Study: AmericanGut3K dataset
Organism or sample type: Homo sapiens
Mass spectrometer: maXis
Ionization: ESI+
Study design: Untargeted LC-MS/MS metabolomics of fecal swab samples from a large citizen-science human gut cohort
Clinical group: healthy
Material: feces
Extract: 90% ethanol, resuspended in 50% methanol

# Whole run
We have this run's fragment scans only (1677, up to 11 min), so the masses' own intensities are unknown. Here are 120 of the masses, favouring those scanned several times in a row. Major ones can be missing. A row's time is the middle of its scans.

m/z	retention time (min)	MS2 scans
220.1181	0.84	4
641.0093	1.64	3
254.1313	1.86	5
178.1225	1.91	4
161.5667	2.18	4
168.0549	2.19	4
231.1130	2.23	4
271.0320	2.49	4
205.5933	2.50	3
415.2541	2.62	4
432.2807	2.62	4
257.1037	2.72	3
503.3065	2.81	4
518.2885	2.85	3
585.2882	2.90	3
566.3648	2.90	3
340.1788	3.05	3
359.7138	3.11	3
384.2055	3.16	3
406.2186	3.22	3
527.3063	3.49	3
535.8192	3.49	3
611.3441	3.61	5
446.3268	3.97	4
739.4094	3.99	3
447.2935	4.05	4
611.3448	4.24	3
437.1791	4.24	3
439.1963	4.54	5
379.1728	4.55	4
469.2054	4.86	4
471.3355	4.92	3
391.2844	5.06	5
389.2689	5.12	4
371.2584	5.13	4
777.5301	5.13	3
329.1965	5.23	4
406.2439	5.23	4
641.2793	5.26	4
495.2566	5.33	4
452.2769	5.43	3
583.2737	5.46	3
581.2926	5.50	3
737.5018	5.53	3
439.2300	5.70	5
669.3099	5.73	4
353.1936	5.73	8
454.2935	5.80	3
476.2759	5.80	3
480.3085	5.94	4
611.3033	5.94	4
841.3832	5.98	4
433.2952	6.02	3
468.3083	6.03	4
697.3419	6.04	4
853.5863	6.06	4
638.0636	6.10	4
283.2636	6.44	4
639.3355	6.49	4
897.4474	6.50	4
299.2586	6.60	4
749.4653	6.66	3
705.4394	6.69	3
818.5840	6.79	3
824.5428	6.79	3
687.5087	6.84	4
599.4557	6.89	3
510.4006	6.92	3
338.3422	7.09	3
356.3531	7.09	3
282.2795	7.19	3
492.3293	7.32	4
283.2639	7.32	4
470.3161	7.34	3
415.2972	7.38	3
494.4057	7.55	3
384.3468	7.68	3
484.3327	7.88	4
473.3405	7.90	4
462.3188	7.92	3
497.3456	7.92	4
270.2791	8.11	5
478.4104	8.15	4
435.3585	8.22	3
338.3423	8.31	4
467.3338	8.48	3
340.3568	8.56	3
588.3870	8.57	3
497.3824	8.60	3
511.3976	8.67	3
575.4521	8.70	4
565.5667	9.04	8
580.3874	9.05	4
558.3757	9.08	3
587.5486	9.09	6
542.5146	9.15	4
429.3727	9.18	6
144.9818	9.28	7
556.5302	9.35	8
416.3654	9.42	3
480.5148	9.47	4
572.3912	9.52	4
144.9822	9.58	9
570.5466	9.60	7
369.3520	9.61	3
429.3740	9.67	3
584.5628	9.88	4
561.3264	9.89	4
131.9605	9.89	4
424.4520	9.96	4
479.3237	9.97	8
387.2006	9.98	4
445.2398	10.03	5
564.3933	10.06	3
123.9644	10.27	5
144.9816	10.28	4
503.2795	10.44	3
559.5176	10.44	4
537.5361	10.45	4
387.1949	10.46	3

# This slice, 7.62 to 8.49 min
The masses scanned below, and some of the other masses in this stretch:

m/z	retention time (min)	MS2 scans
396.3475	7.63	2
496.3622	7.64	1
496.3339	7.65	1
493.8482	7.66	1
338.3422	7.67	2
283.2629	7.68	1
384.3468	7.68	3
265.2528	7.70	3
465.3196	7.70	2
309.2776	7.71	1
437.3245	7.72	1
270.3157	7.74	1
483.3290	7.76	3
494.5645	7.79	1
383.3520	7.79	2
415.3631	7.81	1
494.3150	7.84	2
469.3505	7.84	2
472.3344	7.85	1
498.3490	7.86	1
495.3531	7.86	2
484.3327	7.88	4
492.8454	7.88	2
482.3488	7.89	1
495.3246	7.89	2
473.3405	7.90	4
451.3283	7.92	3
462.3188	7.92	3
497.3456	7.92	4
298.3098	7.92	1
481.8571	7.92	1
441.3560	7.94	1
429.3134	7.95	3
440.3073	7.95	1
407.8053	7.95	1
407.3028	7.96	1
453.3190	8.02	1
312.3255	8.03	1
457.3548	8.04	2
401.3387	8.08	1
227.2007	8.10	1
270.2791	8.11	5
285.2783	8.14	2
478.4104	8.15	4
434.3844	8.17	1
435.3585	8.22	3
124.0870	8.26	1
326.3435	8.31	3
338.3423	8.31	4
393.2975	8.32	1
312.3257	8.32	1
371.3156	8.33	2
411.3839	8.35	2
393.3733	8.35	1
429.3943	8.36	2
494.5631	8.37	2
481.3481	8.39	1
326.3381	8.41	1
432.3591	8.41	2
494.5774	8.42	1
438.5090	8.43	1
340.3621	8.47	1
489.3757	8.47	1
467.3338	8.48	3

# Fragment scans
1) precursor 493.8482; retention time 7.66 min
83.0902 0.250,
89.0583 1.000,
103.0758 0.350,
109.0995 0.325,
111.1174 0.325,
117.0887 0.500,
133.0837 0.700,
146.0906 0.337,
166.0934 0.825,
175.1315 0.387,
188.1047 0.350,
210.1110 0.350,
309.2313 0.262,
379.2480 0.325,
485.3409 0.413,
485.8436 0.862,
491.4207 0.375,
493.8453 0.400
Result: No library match. Formula: undetermined. Fragments with one fitting formula: 111.1174 C8H15+, 103.0758 C5H11O2+.

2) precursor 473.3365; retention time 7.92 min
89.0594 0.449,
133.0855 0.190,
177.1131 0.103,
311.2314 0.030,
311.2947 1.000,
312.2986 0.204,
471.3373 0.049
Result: Ion formula probably C28H45N2O4+. A better scan would help confirm this. (p = 0.79).
Peak formulas, by exact mass:
311.2947 C20H39O2+

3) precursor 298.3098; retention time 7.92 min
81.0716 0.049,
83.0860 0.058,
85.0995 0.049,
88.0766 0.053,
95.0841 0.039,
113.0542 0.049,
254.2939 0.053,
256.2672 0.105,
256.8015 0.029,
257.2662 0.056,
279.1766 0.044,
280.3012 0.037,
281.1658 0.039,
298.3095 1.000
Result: Composition C19H40NO+; not identified further. A better scan would help confirm this.

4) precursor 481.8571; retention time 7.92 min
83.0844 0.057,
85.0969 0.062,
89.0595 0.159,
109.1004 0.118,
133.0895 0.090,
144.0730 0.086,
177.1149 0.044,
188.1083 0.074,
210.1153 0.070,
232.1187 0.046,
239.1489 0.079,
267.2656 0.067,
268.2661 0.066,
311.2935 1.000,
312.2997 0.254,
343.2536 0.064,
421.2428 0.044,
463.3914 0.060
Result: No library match. Formula: undetermined. Fragments with one fitting formula: 109.1004 C8H13+, 89.0595 C4H9O2+. Commonly read as 89.0595 (polyethylene glycol unit), though other structures fit.

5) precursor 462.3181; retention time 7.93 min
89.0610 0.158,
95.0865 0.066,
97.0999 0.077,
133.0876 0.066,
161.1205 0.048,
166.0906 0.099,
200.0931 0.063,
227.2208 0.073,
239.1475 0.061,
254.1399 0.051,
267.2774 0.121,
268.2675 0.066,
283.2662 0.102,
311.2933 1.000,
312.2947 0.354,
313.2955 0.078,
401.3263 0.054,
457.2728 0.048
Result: Ion formula probably C27H44NO5+. A better scan would help confirm this. (p = 0.80).
Peak formulas, by exact mass:
254.1399 C13H20NO4+
311.2933 C20H39O2+
Chance of each structure for C27H40O5 [M+NH4]+:
CC1CCC2(OC1)OC1CC3C4CCC5CC(O)CCC5(C)C4C(=O)C(=O)C3(C)C1C2C 10%
CC1COC2(OC3CC4C5CCC6CC(O)CCC6(C)C5CC(=O)C4(C)C3C2C)C(=O)C1 7%
Nummularogenin, CC1CCC2(OC1)OC1CC3C4CCC5CC(O)C(=O)CC5(C)C4CC(=O)C3(C)C1C2C 6%
something else 77%

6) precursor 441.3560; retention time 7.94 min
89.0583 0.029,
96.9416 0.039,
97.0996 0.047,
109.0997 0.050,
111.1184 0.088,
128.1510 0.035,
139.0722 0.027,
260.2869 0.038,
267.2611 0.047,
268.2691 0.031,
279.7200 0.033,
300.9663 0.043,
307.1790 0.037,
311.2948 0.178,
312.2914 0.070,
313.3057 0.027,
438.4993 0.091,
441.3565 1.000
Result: Ion formula probably C26H49O5+. A better scan would help confirm this.

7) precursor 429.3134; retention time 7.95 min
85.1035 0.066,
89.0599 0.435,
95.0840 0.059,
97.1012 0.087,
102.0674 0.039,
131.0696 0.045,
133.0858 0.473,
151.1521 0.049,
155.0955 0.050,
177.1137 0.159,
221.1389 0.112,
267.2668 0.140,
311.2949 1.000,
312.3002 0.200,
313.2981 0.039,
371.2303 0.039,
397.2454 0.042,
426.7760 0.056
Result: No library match. Formula: undetermined. Fragments with one fitting formula: 97.1012 C7H13+, 89.0599 C4H9O2+. Commonly read as 89.0599 (polyethylene glycol unit), though other structures fit.

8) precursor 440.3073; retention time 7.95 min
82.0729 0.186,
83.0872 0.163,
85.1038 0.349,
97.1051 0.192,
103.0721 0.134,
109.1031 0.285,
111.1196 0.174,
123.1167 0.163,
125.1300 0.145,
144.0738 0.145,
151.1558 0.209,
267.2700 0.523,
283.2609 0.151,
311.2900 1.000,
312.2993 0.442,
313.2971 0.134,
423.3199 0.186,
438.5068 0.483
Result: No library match. Formula: undetermined. Fragments with one fitting formula: 123.1167 C9H15+.

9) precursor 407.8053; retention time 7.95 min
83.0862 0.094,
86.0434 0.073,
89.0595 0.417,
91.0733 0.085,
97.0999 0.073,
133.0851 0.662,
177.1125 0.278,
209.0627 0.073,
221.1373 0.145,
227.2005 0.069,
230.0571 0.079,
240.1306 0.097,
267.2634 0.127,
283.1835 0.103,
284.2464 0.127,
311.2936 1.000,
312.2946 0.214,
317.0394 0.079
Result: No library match. Formula: undetermined. Fragments with one fitting formula: 89.0595 C4H9O2+, 83.0862 C6H11+. Commonly read as 89.0595 (polyethylene glycol unit), though other structures fit.

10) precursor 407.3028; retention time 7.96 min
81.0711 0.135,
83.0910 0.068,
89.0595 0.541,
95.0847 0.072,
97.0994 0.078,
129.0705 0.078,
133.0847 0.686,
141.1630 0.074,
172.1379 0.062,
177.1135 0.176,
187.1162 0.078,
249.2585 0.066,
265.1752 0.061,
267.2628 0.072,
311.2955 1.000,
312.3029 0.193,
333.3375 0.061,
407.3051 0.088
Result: Ion formula probably C21H43O7+. A better scan would help confirm this. (p = 0.67).
Peak formulas, by exact mass:
89.0595 C4H9O2+
95.0847 C7H11+
129.0705 C10H9+
141.1630 C10H21+
249.2585 C18H33+
311.2955 C20H39O2+

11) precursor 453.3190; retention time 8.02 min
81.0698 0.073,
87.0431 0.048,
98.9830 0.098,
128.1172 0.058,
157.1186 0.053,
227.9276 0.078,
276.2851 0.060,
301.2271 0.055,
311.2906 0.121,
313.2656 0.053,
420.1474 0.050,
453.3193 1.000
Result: Ion formula probably C26H45O6+. A better scan would help confirm this.

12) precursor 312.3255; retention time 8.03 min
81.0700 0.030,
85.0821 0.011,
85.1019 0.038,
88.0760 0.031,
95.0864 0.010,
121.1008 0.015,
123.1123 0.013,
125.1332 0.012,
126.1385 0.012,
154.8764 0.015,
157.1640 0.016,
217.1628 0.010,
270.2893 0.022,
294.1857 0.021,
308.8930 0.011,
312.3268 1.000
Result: Ion formula probably C20H42NO+. (p = 0.86).
Peak formulas, by exact mass:
81.0700 C6H9+
85.1019 C6H13+
88.0760 C4H10NO+
95.0864 C7H11+
121.1008 C9H13+
125.1332 C9H17+
312.3268 precursor
Chance of each structure for C20H41NO [M+H]+:
4-hexadecylmorpholine, CCCCCCCCCCCCCCCCN1CCOCC1 8%
Icosanamide, CCCCCCCCCCCCCCCCCCCC(N)=O 7%
something else 85%

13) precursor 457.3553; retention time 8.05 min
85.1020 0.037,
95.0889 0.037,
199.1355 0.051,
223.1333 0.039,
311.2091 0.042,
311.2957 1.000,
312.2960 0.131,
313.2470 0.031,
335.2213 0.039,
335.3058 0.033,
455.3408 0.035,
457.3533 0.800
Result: Ion formula probably C26H49O6+. A better scan would help confirm this. (p = 0.82).
Peak formulas, by exact mass:
311.2957 C20H39O2+
457.3533 precursor

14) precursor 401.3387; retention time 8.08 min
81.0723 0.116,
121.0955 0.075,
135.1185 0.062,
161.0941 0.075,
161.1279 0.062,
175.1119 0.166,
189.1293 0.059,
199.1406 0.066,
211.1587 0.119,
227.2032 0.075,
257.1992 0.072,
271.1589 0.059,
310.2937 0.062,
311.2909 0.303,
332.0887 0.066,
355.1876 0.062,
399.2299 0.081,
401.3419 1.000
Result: Composition C27H45O2+; not identified further. A better scan would help confirm this.

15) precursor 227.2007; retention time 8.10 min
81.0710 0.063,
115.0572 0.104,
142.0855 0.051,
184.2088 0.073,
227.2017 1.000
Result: Ion formula probably C14H27O2+.

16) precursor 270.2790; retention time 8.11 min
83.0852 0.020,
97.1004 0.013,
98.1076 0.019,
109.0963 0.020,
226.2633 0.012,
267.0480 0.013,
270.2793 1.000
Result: Composition C17H36NO+; not identified further. A better scan would help confirm this.

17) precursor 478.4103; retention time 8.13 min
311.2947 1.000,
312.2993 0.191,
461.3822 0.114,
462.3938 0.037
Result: Composition C26H56NO6+; not identified further. Some main peaks are unassigned, so the spectrum may be mixed.

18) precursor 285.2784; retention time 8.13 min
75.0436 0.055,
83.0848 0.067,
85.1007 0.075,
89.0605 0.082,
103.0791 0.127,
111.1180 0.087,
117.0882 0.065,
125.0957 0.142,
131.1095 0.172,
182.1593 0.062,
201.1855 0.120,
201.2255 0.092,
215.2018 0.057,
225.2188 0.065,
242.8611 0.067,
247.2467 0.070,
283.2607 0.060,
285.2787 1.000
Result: C18H37O2+; most likely C18H36O2 as [M+H]+. No structure assigned.

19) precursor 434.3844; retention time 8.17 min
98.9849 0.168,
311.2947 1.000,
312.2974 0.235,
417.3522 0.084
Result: Composition C24H52NO5+; not identified further. Some main peaks are unassigned, so the spectrum may be mixed.

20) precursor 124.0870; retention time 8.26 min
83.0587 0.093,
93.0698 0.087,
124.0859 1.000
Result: Composition C6H10N3+; not identified further. A better scan would help confirm this.

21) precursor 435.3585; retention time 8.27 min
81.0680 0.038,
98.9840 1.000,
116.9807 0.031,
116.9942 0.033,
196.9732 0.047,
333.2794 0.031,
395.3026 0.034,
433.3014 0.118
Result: Tentatively Tris(2-ethylhexyl)phosphate, CCCCC(CC)COP(=O)(OCC(CC)CCCC)OCC(CC)CCCC (C24H51O4P, [M+H]+). (p = 0.53). Likely class: Organic phosphoric acids and derivatives. A better scan would help confirm this.
Peak formulas, by exact mass:
98.9840 H4O4P+
Chance of each structure for C24H51O4P [M+H]+:
Tris(2-ethylhexyl)phosphate, CCCCC(CC)COP(=O)(OCC(CC)CCCC)OCC(CC)CCCC 53%
didodecyl hydrogen phosphate, CCCCCCCCCCCCOP(=O)(O)OCCCCCCCCCCCC 6%
something else 41%

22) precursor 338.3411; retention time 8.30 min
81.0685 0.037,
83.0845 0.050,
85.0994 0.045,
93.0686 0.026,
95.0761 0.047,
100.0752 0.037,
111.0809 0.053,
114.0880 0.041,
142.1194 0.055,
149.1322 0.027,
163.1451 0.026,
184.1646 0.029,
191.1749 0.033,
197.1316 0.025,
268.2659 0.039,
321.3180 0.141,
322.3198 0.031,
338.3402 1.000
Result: Composition C22H44NO+; not identified further. A better scan would help confirm this.

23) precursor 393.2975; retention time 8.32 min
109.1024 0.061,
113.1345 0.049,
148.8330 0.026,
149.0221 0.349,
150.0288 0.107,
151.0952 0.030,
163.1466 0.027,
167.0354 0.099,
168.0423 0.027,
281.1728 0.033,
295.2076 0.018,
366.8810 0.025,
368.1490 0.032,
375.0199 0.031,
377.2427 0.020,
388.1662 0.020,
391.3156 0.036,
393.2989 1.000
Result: Ion formula probably C24H41O4+. A better scan would help confirm this.

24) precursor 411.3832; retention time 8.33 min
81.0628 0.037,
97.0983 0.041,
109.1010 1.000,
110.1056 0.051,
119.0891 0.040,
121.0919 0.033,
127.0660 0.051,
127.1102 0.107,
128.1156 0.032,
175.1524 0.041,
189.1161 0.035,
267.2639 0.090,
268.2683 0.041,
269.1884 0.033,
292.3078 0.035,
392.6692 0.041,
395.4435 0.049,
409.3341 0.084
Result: C26H51O3+; most likely C26H50O3 as [M+H]+. No structure assigned. A better scan would help confirm this. (p = 0.75).
Peak formulas, by exact mass:
109.1010 C8H13+

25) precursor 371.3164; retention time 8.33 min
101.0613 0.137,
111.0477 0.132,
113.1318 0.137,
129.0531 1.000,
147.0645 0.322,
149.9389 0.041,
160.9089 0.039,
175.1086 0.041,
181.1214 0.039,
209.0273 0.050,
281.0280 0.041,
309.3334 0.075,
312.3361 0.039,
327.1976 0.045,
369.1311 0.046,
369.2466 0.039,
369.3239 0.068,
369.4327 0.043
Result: Composition C22H43O4+; not identified further. A better scan would help confirm this. Some main peaks are unassigned, so the spectrum may be mixed.

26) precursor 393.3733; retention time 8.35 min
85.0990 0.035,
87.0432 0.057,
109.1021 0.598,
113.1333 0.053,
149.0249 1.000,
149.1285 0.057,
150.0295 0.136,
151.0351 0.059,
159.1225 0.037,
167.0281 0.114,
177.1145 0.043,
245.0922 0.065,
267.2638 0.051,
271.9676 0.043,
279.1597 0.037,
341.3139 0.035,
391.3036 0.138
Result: Composition C26H49O2+; not identified further. A better scan would help confirm this. Some main peaks are unassigned, so the spectrum may be mixed.

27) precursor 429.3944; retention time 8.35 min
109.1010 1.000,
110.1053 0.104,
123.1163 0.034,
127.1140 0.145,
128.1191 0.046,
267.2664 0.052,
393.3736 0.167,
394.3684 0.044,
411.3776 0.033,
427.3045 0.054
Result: Ion formula probably C26H53O4+. A better scan would help confirm this. (p = 0.81).
Peak formulas, by exact mass:
109.1010 C8H13+
267.2664 C18H35O+
393.3736 C26H49O2+

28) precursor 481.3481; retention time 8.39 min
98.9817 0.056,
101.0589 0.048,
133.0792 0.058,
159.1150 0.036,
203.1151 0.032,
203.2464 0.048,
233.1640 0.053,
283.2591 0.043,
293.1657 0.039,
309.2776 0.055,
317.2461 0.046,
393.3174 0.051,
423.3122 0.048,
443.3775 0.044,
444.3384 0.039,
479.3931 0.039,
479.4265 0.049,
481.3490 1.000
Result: Ion formula probably C26H50NaO6+. This ion alone may not settle the call.

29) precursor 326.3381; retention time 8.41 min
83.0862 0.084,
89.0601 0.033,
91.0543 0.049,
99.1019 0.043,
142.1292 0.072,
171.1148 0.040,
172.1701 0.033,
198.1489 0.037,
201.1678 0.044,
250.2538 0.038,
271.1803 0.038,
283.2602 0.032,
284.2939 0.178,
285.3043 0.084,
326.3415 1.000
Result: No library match. Formula: undetermined. Fragments with one fitting formula: 91.0543 C7H7+, 89.0601 C4H9O2+, 83.0862 C6H11+. Commonly read as 91.0543 (benzyl or tropylium), 89.0601 (polyethylene glycol unit), though other structures fit.

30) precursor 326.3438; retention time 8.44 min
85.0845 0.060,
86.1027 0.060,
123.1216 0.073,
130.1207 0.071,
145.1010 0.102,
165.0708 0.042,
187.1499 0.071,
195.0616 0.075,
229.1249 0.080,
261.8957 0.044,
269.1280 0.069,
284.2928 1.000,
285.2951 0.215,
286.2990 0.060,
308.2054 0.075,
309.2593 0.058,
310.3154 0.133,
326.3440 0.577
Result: Composition C21H44NO+; not identified further. A better scan would help confirm this. (p = 0.91).
Peak formulas, by exact mass:
284.2928 C18H38NO+
326.3440 precursor
Chance of each structure for C21H43NO [M+H]+:
N-propan-2-yloctadecanamide, CCCCCCCCCCCCCCCCCC(=O)NC(C)C 10%
16-methyl-N-propan-2-ylheptadecanamide, CC(C)CCCCCCCCCCCCCCC(=O)NC(C)C 5%
something else 85%

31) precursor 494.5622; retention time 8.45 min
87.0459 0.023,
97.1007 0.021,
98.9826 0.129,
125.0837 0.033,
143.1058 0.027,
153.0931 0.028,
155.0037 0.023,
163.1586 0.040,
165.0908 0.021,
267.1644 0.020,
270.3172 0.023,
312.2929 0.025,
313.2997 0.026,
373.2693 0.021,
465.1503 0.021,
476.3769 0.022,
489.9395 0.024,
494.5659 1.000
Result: Ion formula probably C34H72N+. A better scan would help confirm this.

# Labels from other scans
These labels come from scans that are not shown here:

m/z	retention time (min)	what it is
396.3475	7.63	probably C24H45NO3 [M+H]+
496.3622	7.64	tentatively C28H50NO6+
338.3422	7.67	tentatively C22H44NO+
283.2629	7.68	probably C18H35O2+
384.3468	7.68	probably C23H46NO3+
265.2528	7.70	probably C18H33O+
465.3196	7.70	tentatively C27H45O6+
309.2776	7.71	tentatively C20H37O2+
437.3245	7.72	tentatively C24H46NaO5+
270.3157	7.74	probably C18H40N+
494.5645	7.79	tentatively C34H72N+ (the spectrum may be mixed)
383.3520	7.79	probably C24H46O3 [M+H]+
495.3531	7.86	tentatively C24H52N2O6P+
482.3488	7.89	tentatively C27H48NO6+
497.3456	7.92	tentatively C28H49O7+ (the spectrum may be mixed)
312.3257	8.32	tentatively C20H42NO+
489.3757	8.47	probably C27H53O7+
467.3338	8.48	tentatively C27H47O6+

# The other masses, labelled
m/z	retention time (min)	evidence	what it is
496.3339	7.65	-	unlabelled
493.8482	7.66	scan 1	unlabelled
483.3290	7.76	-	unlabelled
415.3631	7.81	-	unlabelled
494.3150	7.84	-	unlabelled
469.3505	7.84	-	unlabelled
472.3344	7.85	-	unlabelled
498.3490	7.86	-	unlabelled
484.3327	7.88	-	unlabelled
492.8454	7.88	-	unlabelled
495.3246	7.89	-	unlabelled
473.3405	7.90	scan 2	tentatively C28H45N2O4+
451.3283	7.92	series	likely a PEG-type polymer or detergent, one of a series 44.026 Da apart in neutral mass
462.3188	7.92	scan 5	tentatively C27H44NO5+
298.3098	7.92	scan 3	probably C19H40NO+
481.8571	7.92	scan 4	unlabelled
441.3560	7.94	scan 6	tentatively C26H49O5+
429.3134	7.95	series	likely a PEG-type polymer or detergent, one of a series 44.026 Da apart in neutral mass
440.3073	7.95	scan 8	unlabelled
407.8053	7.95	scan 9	unlabelled
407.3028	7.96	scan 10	tentatively C21H43O7+, in a PEG-type series, so probably a contaminant
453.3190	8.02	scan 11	tentatively C26H45O6+
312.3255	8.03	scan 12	tentatively C20H42NO+
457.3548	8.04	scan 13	tentatively C26H49O6+
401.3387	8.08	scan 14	probably C27H45O2+
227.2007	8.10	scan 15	tentatively C14H27O2+
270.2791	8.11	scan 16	probably C17H36NO+
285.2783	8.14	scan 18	probably C18H36O2 [M+H]+
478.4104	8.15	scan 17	probably C26H56NO6+ (the spectrum may be mixed)
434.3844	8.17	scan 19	probably C24H52NO5+ (the spectrum may be mixed)
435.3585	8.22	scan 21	tentatively Tris(2-ethylhexyl)phosphate, C24H51O4P [M+H]+, usually a lab contaminant
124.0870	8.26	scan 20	probably C6H10N3+
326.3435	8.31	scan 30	probably C21H44NO+
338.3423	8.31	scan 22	probably C22H44NO+
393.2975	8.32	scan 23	tentatively C24H41O4+
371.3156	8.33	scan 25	probably C22H43O4+ (the spectrum may be mixed)
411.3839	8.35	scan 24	probably C26H50O3 [M+H]+
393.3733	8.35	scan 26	probably C26H49O2+ (the spectrum may be mixed)
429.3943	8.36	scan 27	tentatively C26H53O4+
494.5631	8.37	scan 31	tentatively C34H72N+
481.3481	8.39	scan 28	tentatively C26H50NaO6+
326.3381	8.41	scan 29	unlabelled
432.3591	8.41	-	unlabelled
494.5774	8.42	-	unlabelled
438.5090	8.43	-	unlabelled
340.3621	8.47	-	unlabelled